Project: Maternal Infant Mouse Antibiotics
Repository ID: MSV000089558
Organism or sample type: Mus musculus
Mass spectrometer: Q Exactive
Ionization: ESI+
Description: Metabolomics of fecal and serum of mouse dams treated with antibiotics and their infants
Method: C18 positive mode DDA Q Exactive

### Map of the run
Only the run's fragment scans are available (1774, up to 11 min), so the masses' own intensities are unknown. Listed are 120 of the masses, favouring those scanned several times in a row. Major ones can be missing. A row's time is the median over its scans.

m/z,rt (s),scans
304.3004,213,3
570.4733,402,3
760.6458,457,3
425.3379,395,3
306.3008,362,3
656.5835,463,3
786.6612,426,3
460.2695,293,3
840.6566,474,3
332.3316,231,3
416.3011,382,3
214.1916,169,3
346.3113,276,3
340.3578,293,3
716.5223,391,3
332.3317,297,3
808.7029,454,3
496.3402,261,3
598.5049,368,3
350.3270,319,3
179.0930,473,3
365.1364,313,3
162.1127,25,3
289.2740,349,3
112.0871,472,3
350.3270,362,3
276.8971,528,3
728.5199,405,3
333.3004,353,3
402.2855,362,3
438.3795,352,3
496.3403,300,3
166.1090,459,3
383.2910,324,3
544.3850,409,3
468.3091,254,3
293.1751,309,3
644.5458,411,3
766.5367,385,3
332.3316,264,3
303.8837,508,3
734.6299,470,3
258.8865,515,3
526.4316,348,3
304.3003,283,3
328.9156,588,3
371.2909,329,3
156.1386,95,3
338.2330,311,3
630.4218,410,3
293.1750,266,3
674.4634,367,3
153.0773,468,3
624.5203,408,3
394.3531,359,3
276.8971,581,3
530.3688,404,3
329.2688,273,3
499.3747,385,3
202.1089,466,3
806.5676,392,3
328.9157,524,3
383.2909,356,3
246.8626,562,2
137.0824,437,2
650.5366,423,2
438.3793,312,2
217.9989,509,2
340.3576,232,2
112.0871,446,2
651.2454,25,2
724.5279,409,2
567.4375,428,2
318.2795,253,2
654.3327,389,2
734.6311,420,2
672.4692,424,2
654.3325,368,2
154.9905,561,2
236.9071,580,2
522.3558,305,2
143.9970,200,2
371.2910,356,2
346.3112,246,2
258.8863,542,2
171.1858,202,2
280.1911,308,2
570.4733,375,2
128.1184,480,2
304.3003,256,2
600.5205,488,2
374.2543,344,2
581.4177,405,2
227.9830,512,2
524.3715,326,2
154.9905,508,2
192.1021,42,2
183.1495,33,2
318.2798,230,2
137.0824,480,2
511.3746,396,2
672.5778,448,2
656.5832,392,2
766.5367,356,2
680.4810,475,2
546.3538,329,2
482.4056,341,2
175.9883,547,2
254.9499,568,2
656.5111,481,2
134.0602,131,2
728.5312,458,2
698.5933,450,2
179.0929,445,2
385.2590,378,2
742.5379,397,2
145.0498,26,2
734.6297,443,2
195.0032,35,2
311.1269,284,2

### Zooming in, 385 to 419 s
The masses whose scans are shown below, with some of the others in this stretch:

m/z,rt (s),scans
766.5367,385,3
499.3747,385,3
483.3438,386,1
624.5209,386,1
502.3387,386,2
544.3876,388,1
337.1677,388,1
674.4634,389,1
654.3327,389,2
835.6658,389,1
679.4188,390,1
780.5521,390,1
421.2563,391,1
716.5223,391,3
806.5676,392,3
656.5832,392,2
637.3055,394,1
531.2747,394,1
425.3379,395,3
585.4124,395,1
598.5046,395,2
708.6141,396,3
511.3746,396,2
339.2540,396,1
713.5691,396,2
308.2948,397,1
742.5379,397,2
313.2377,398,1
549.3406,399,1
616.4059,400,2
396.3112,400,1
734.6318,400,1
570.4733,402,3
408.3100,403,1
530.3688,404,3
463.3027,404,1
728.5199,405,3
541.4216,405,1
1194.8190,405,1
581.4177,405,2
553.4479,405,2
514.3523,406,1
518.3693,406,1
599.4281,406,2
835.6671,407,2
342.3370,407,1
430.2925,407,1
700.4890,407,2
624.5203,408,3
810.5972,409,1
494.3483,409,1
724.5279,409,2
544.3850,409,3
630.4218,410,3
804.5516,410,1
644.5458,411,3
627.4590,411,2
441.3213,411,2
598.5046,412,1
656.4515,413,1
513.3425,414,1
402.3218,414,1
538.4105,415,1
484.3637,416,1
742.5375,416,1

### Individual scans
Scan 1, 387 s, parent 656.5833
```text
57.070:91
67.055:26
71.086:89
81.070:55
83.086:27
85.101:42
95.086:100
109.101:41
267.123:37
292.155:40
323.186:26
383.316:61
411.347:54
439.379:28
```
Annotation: Composition C39H78NO6+; not identified further. Likely class: Glycerolipids.
Peak assignments:
57.070 C4H9+
67.055 C5H7+
71.086 C5H11+
81.070 C6H9+
83.086 C6H11+
85.101 C6H13+
95.086 C7H11+
109.101 C8H13+
383.316 C23H43O4+
411.347 C25H47O4+
439.379 C27H51O4+

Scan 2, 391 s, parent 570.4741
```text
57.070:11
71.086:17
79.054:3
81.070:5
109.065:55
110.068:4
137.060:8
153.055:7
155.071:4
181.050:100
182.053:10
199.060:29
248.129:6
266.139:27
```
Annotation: Composition C33H64NO6+; not identified further.
Peak assignments:
57.070 C4H9+
71.086 C5H11+
81.070 C6H9+
109.065 C7H9O+
137.060 C8H9O2+
153.055 C8H9O3+
181.050 C9H9O4+
199.060 C9H11O5+
248.129 C14H18NO3+
266.139 C14H20NO4+

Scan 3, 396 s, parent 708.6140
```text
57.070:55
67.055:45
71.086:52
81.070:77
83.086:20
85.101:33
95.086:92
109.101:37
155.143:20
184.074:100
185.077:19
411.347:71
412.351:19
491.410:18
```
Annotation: The ion is best explained as C43H82NO6+.
Peak assignments:
57.070 C4H9+
67.055 C5H7+
71.086 C5H11+
81.070 C6H9+
83.086 C6H11+
85.101 C6H13+
95.086 C7H11+
109.101 C8H13+
155.143 C10H19O+
411.347 C25H47O4+
491.410 C31H55O4+

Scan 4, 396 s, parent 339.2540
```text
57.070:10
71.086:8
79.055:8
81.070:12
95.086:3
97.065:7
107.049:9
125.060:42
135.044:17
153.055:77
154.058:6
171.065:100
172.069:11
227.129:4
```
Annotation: C20H35O4+; most likely C20H34O4 as [M+H]+. No structure assigned.
Peak assignments:
57.070 C4H9+
71.086 C5H11+
79.055 C6H7+
81.070 C6H9+
97.065 C6H9O+
107.049 C7H7O+
125.060 C7H9O2+
135.044 C8H7O2+
153.055 C8H9O3+
171.065 C8H11O4+

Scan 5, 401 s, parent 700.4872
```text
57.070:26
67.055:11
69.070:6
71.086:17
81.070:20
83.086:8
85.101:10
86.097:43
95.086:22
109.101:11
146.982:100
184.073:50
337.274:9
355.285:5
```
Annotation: Likely the lipid PC 28:0 (C36H72NO8P, [M+Na]+).
Peak assignments:
57.070 C4H9+
67.055 C5H7+
69.070 C5H9+
71.086 C5H11+
81.070 C6H9+
83.086 C6H11+
85.101 C6H13+
86.097 C5H12N+
95.086 C7H11+
109.101 C8H13+
146.982 C2H5NaO4P+
337.274 C21H37O3+
355.285 C21H39O4+

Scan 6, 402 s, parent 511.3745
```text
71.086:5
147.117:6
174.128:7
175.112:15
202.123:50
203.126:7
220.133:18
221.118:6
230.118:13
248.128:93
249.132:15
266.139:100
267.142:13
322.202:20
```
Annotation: Tentative composition C28H51N2O6+. This ion alone may not settle the call.
Peak assignments:
71.086 C5H11+
147.117 C11H15+
174.128 C12H16N+
175.112 C12H15O+
202.123 C13H16NO+
220.133 C13H18NO2+
221.118 C13H17O3+
230.118 C14H16NO2+
248.128 C14H18NO3+
266.139 C14H20NO4+
322.202 C18H28NO4+

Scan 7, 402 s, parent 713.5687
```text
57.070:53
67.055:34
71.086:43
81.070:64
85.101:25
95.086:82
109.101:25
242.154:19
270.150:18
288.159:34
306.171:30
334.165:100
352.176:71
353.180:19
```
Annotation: Fragments with one fitting formula: 109.101 C8H13+, 95.086 C7H11+, 85.101 C6H13+, 81.070 C6H9+, 71.086 C5H11+, 67.055 C5H7+, 57.070 C4H9+. Ranked ion formulas (unconfirmed): C40H77N2O8+ 0.36. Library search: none.

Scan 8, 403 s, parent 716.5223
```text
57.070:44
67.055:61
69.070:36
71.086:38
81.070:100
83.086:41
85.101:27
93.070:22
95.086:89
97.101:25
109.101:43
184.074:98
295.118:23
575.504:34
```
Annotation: Composition C39H75NO8P+; not identified further. Likely class: Glycerophospholipids.
Peak assignments:
57.070 C4H9+
67.055 C5H7+
69.070 C5H9+
71.086 C5H11+
81.070 C6H9+
83.086 C6H11+
85.101 C6H13+
93.070 C7H9+
95.086 C7H11+
97.101 C7H13+
109.101 C8H13+
184.074 C5H15NO4P+
575.504 C37H67O4+

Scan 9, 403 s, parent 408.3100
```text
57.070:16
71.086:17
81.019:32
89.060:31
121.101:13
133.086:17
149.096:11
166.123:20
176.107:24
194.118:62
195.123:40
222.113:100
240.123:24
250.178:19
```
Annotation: Fragments with one fitting formula: 166.123 C10H16NO+, 149.096 C10H13O+, 133.086 C6H13O3+, 121.101 C9H13+, 89.060 C4H9O2+, 71.086 C5H11+, 57.070 C4H9+. Often a marker: 133.086 (polyethylene glycol unit), 89.060 (polyethylene glycol unit); isomers are possible. Formula: undetermined. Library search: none.

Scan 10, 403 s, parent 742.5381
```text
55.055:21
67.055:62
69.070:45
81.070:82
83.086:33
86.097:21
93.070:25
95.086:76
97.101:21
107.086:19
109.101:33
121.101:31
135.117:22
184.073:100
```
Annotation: Composition C41H77NO8P+; not identified further.
Peak assignments:
55.055 C4H7+
67.055 C5H7+
69.070 C5H9+
81.070 C6H9+
83.086 C6H11+
86.097 C5H12N+
93.070 C7H9+
95.086 C7H11+
97.101 C7H13+
107.086 C8H11+
109.101 C8H13+
121.101 C9H13+
135.117 C10H15+
184.073 C5H15NO4P+

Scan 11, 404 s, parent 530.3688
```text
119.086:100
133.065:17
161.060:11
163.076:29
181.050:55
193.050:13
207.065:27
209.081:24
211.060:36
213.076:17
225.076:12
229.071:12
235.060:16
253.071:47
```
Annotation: Tentative composition C28H52NO8+.
Peak assignments:
119.086 C9H11+
133.065 C9H9O+
161.060 C10H9O2+
163.076 C10H11O2+
181.050 C9H9O4+
193.050 C10H9O4+
207.065 C11H11O4+
209.081 C11H13O4+
211.060 C10H11O5+
213.076 C10H13O5+
225.076 C11H13O5+
229.071 C10H13O6+
235.060 C12H11O5+
253.071 C12H13O6+

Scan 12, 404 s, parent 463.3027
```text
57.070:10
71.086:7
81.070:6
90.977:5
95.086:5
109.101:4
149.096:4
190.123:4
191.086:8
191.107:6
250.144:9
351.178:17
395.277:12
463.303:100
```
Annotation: Fragments with one fitting formula: 149.096 C10H13O+, 109.101 C8H13+, 95.086 C7H11+, 81.070 C6H9+, 71.086 C5H11+, 57.070 C4H9+. Ranked ion formulas (unconfirmed): C22H43N2O8+ 0.14. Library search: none.

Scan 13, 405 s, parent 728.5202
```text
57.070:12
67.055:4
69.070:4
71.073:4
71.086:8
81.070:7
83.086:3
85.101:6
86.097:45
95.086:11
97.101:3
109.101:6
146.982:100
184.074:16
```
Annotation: Tentative composition C38H76NNaO8P+.
Peak assignments:
57.070 C4H9+
71.086 C5H11+
81.070 C6H9+
85.101 C6H13+
86.097 C5H12N+
95.086 C7H11+
109.101 C8H13+
146.982 C2H5NaO4P+

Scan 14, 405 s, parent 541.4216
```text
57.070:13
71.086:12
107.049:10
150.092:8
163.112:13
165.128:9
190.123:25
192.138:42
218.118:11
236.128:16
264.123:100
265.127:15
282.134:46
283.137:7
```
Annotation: Ranked ion formulas (unconfirmed): C30H57N2O6+ 0.78. The first would be C30H53NO6 as [M+NH4]+. Assuming C30H57N2O6+: assigned ions: 282.134 C14H20NO5+, 264.123 C14H18NO4+, 236.128 C13H18NO3+, 218.118 C13H16NO2+, 192.138 C12H18NO+, 190.123 C12H16NO+, 165.128 C11H17O+, 163.112 C11H15O+, 150.092 C9H12NO+, 107.049 C7H7O+, 71.086 C5H11+, 57.070 C4H9+. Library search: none.

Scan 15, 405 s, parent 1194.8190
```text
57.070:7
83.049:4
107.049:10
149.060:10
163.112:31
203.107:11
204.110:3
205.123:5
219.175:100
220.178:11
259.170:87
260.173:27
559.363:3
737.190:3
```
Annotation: Tentatively Antioxidant 1010, CC(C)(C)c1cc(CCC(=O)OCC(COC(=O)CCc2cc(C(C)(C)C)c(O)c(C(C)(C)C)c2)(COC(=O)CCc2cc(C(C)(C)C)c(O)c(C(C)(C)C)c2)COC(=O)CCc2cc(C(C)(C)C)c(O)c(C(C)(C)C)c2)cc(C(C)(C)C)c1O (C73H108O12, [M+NH4]+).
Peak assignments:
57.070 C4H9+
107.049 C7H7O+
149.060 C9H9O2+
163.112 C11H15O+
203.107 C13H15O2+
205.123 C13H17O2+
219.175 C15H23O+
259.170 C17H23O2+
Possible structures for C73H108O12 [M+NH4]+ (probability):
Antioxidant 1010, CC(C)(C)c1cc(CCC(=O)OCC(COC(=O)CCc2cc(C(C)(C)C)c(O)c(C(C)(C)C)c2)(COC(=O)CCc2cc(C(C)(C)C)c(O)c(C(C)(C)C)c2)COC(=O)CCc2cc(C(C)(C)C)c(O)c(C(C)(C)C)c2)cc(C(C)(C)C)c1O, p=0.55
not listed, p=0.45

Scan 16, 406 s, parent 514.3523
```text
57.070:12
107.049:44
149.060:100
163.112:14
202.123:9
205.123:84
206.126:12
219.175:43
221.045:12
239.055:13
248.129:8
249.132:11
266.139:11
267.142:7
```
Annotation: C31H48NO5+; most likely C31H44O5 as [M+NH4]+. No structure assigned. This scan alone may not settle the call.
Peak assignments:
57.070 C4H9+
107.049 C7H7O+
149.060 C9H9O2+
163.112 C11H15O+
202.123 C13H16NO+
205.123 C13H17O2+
219.175 C15H23O+
221.045 C11H9O5+
248.129 C14H18NO3+
266.139 C14H20NO4+
Possible structures for C31H44O5 [M+NH4]+ (probability):
Cc1cc(CCC(=O)O)cc(C(C)(C)C)c1OC(=O)CCc1cc(C(C)(C)C)c(O)c(C(C)(C)C)c1, p=0.12
not listed, p=0.88

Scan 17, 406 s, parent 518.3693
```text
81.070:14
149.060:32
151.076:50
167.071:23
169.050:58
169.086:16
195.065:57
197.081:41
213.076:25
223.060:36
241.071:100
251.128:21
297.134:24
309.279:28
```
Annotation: C27H52NO8+; most likely C27H48O8 as [M+NH4]+. No structure assigned.
Peak assignments:
81.070 C6H9+
149.060 C9H9O2+
151.076 C9H11O2+
167.071 C9H11O3+
169.050 C8H9O4+
169.086 C9H13O3+
195.065 C10H11O4+
197.081 C10H13O4+
213.076 C10H13O5+
223.060 C11H11O5+
241.071 C11H13O6+
251.128 C14H19O4+
309.279 C20H37O2+

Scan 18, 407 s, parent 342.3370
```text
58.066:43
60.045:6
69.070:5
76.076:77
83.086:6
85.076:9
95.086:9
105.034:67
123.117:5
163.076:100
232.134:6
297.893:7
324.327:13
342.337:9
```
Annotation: C21H44NO2+; most likely C21H43NO2 as [M+H]+. No structure assigned.

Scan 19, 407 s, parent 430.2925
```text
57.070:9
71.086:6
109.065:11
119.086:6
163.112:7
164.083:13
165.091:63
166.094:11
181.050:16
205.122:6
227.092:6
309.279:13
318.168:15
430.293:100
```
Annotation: C24H41NNaO4+; most likely C24H41NO4 as [M+Na]+. No structure assigned. This ion alone may not settle the call.
Peak assignments:
57.070 C4H9+
71.086 C5H11+
109.065 C7H9O+
119.086 C9H11+
163.112 C11H15O+
164.083 C10H12O2+•
165.091 C10H13O2+
181.050 C9H9O4+
205.122 C13H17O2+
309.279 C20H37O2+
318.168 C16H25NNaO4+
430.293 C24H41NNaO4+ precursor

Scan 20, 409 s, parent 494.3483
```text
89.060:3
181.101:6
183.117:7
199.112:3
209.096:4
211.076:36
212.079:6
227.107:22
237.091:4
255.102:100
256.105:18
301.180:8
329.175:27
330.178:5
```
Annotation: C28H48NO6+; most likely C28H44O6 as [M+NH4]+. No structure assigned. Likely class: Fatty Acyls.
Peak assignments:
181.101 C14H13+
183.117 C14H15+
211.076 C14H11O2+
227.107 C15H15O2+
255.102 C16H15O3+

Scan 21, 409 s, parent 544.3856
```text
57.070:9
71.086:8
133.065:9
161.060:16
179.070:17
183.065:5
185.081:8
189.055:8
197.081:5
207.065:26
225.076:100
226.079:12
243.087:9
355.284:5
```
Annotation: C29H54NO8+; most likely C29H50O8 as [M+NH4]+. No structure assigned. This scan alone may not settle the call.
Peak assignments:
57.070 C4H9+
71.086 C5H11+
133.065 C9H9O+
161.060 C10H9O2+
179.070 C10H11O3+
183.065 C9H11O4+
185.081 C9H13O4+
189.055 C11H9O3+
197.081 C10H13O4+
207.065 C11H11O4+
225.076 C11H13O5+
243.087 C11H15O6+
355.284 C21H39O4+

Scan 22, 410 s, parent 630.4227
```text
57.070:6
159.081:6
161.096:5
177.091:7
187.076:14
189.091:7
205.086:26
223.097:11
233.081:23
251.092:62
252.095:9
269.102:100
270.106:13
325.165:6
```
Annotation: Fragments with one fitting formula: 57.070 C4H9+. Formula: undetermined. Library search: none.

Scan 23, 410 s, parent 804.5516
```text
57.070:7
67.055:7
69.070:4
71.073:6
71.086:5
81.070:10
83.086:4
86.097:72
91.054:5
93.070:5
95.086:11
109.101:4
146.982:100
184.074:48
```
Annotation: C44H80NNaO8P+; most likely C44H80NO8P as [M+Na]+. No structure assigned. Likely class: Glycerophospholipids.
Peak assignments:
57.070 C4H9+
67.055 C5H7+
69.070 C5H9+
71.086 C5H11+
81.070 C6H9+
83.086 C6H11+
86.097 C5H12N+
91.054 C7H7+
93.070 C7H9+
95.086 C7H11+
146.982 C2H5NaO4P+

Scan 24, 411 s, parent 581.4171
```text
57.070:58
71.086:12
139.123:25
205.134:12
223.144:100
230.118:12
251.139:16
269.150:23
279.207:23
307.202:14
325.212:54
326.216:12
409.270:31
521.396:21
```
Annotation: Losses from the precursor: C2H4O2 to 521.396. Ranked ion formulas (unconfirmed): C32H57N2O7+ 0.78. Assuming C32H57N2O7+: fragment formulas: 521.396 C30H53N2O5+, 409.270 C22H37N2O5+, 325.212 C17H29N2O4+, 307.202 C17H27N2O3+, 279.207 C16H27N2O2+, 269.150 C13H21N2O4+, 251.139 C13H19N2O3+, 230.118 C14H16NO2+, 223.144 C12H19N2O2+, 205.134 C12H17N2O+, 139.123 C8H15N2+, 71.086 C5H11+, 57.070 C4H9+. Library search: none.

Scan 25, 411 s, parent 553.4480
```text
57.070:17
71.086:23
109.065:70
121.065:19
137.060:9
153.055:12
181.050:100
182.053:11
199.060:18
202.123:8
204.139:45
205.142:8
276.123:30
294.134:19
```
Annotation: Tentative composition C33H61O6+.
Peak assignments:
57.070 C4H9+
71.086 C5H11+
109.065 C7H9O+
121.065 C8H9O+
137.060 C8H9O2+
153.055 C8H9O3+
181.050 C9H9O4+
199.060 C9H11O5+
Possible structures for C33H60O6 [M+H]+ (probability):
tris(2-ethylhexyl) cyclohexane-1,2,4-tricarboxylate, CCCCC(CC)COC(=O)C1CCC(C(=O)OCC(CC)CCCC)C(C(=O)OCC(CC)CCCC)C1, p=0.07
trioctyl cyclohexane-1,2,4-tricarboxylate, CCCCCCCCOC(=O)C1CCC(C(=O)OCCCCCCCC)C(C(=O)OCCCCCCCC)C1, p=0.04
tris(2-ethylhexyl) cyclohexane-1,2,3-tricarboxylate, CCCCC(CC)COC(=O)C1CCCC(C(=O)OCC(CC)CCCC)C1C(=O)OCC(CC)CCCC, p=0.04
tris(6-methylheptyl) cyclohexane-1,3,5-tricarboxylate, CC(C)CCCCCOC(=O)C1CC(C(=O)OCCCCCC(C)C)CC(C(=O)OCCCCCC(C)C)C1, p=0.04
not listed, p=0.81

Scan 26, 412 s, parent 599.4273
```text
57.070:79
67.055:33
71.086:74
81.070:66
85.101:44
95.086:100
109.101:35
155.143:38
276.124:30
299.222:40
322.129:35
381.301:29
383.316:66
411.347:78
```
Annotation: Tentative composition C32H59N2O8+. This ion alone may not settle the call.
Peak assignments:
57.070 C4H9+
67.055 C5H7+
71.086 C5H11+
81.070 C6H9+
85.101 C6H13+
95.086 C7H11+
109.101 C8H13+
155.143 C10H19O+
276.124 C15H18NO4+
299.222 C17H31O4+
322.129 C16H20NO6+
381.301 C23H41O4+
383.316 C23H43O4+
411.347 C25H47O4+

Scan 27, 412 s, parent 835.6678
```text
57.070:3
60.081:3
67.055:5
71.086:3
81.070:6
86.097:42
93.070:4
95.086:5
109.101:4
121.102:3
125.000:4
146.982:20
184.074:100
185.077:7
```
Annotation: Tentative composition C47H93N2NaO6P+.
Peak assignments:
67.055 C5H7+
81.070 C6H9+
86.097 C5H12N+
95.086 C7H11+
109.101 C8H13+
146.982 C2H5NaO4P+

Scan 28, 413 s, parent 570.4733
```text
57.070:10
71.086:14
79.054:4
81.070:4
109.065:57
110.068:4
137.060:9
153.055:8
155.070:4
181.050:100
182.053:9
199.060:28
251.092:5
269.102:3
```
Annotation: C33H64NO6+; most likely C33H60O6 as [M+NH4]+. No structure assigned.
Peak assignments:
57.070 C4H9+
71.086 C5H11+
81.070 C6H9+
109.065 C7H9O+
137.060 C8H9O2+
153.055 C8H9O3+
181.050 C9H9O4+
199.060 C9H11O5+
Possible structures for C33H60O6 [M+NH4]+ (probability):
tris(2-ethylhexyl) cyclohexane-1,2,4-tricarboxylate, CCCCC(CC)COC(=O)C1CCC(C(=O)OCC(CC)CCCC)C(C(=O)OCC(CC)CCCC)C1, p=0.19
tris(2-ethylhexyl) cyclohexane-1,2,3-tricarboxylate, CCCCC(CC)COC(=O)C1CCCC(C(=O)OCC(CC)CCCC)C1C(=O)OCC(CC)CCCC, p=0.05
tris(2-ethylhexyl) cyclohexane-1,3,5-tricarboxylate, CCCCC(CC)COC(=O)C1CC(C(=O)OCC(CC)CCCC)CC(C(=O)OCC(CC)CCCC)C1, p=0.05
tris(6-methylheptyl) cyclohexane-1,2,4-tricarboxylate, CC(C)CCCCCOC(=O)C1CCC(C(=O)OCCCCCC(C)C)C(C(=O)OCCCCCC(C)C)C1, p=0.04
trioctyl cyclohexane-1,2,4-tricarboxylate, CCCCCCCCOC(=O)C1CCC(C(=O)OCCCCCCCC)C(C(=O)OCCCCCCCC)C1, p=0.04
not listed, p=0.63

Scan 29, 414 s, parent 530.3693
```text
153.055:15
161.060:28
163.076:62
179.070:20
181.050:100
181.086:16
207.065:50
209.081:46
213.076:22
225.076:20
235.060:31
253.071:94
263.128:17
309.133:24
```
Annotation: C28H52NO8+; most likely C28H48O8 as [M+NH4]+. No structure assigned.
Peak assignments:
153.055 C8H9O3+
161.060 C10H9O2+
163.076 C10H11O2+
179.070 C10H11O3+
181.050 C9H9O4+
181.086 C10H13O3+
207.065 C11H11O4+
209.081 C11H13O4+
213.076 C10H13O5+
225.076 C11H13O5+
235.060 C12H11O5+
253.071 C12H13O6+
263.128 C15H19O4+

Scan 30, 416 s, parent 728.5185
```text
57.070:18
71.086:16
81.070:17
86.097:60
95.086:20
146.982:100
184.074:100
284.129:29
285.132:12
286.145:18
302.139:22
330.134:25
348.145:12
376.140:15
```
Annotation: Tentative composition C38H76NNaO8P+.
Peak assignments:
57.070 C4H9+
71.086 C5H11+
81.070 C6H9+
86.097 C5H12N+
95.086 C7H11+
146.982 C2H5NaO4P+
286.145 C17H20NO3+

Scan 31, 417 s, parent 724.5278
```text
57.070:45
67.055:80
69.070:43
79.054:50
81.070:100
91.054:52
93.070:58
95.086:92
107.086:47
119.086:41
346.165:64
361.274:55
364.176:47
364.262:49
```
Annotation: Composition C41H75NO7P+; not identified further.
Peak assignments:
57.070 C4H9+
67.055 C5H7+
69.070 C5H9+
79.054 C6H7+
81.070 C6H9+
91.054 C7H7+
93.070 C7H9+
95.086 C7H11+
107.086 C8H11+
119.086 C9H11+
361.274 C23H37O3+
364.262 C18H39NO4P+

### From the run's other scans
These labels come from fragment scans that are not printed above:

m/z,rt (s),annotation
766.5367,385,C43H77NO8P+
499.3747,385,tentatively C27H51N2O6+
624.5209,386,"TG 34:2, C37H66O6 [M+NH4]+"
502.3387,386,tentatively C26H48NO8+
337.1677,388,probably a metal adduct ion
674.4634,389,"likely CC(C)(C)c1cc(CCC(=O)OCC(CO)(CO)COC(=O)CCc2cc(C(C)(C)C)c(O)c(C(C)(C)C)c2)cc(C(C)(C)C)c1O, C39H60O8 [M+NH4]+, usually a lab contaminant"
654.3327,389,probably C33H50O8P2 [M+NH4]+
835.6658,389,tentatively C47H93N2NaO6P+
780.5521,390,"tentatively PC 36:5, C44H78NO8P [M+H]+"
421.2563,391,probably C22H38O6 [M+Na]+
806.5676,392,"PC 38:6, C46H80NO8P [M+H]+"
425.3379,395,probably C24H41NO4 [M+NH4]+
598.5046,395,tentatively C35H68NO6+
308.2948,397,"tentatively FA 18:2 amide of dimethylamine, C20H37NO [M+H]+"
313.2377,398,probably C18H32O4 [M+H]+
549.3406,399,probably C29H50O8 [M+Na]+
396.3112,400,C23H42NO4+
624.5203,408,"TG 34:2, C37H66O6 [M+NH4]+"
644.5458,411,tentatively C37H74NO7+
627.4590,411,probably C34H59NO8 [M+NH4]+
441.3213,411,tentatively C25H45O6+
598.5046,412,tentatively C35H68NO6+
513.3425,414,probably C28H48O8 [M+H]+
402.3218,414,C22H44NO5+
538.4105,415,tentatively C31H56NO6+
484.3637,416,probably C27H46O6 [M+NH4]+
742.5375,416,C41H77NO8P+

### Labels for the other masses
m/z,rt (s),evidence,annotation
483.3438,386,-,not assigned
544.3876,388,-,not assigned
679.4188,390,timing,"probably [M+Na]+ of the molecule that gives 674.4634 (C39H60O8), usually a lab contaminant"
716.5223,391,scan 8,C39H75NO8P+
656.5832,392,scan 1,C39H78NO6+
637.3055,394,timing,probably [M+H]+ of the molecule that gives 654.3327 (C33H50O8P2)
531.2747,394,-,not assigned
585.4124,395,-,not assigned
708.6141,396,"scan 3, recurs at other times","C43H82NO6+ (perhaps background, or a peak's tail)"
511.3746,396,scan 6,tentatively C28H51N2O6+
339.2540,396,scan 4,probably C20H34O4 [M+H]+
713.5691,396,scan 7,not assigned
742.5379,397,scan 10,C41H77NO8P+
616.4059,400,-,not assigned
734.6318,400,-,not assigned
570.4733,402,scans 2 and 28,probably C33H60O6 [M+NH4]+
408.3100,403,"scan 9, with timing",probably [M+H]+ of the molecule that gives 430.2925 (C24H41NO4)
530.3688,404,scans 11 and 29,probably C28H48O8 [M+NH4]+
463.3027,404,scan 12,not assigned
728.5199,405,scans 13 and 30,tentatively C38H76NNaO8P+
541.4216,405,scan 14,not assigned
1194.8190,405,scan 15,"tentatively Antioxidant 1010, C73H108O12 [M+NH4]+, usually a lab contaminant"
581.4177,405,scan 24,not assigned
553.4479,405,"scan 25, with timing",probably [M+H]+ of the molecule that gives 570.4733 (C33H60O6)
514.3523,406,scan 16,probably C31H44O5 [M+NH4]+
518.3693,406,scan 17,probably C27H48O8 [M+NH4]+
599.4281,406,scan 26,tentatively C32H59N2O8+
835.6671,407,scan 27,tentatively C47H93N2NaO6P+
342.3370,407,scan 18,probably C21H43NO2 [M+H]+
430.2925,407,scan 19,probably C24H41NO4 [M+Na]+
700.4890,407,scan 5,"likely PC 28:0, C36H72NO8P [M+Na]+"
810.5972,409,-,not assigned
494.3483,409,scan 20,probably C28H44O6 [M+NH4]+
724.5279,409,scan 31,C41H75NO7P+
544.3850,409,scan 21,probably C29H50O8 [M+NH4]+
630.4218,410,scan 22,not assigned
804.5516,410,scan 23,probably C44H80NO8P [M+Na]+
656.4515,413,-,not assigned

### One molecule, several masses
- At 389 s, 2 masses probably come from one molecule, likely CC(C)(C)c1cc(CCC(=O)OCC(CO)(CO)COC(=O)CCc2cc(C(C)(C)C)c(O)c(C(C)(C)C)c2)cc(C(C)(C)C)c1O (C39H60O8), usually a lab contaminant: 674.4634 [M+NH4]+ and 679.4188 [M+Na]+.
- At 389 s, 2 masses probably come from one molecule, C33H50O8P2: 654.3327 [M+NH4]+ and 637.3055 [M+H]+.
- At 402 s, 2 masses probably come from one molecule, C33H60O6: 570.4733 [M+NH4]+ and 553.4479 [M+H]+.
- At 407 s, 2 masses probably come from one molecule, C24H41NO4: 430.2925 [M+Na]+ and 408.3100 [M+H]+.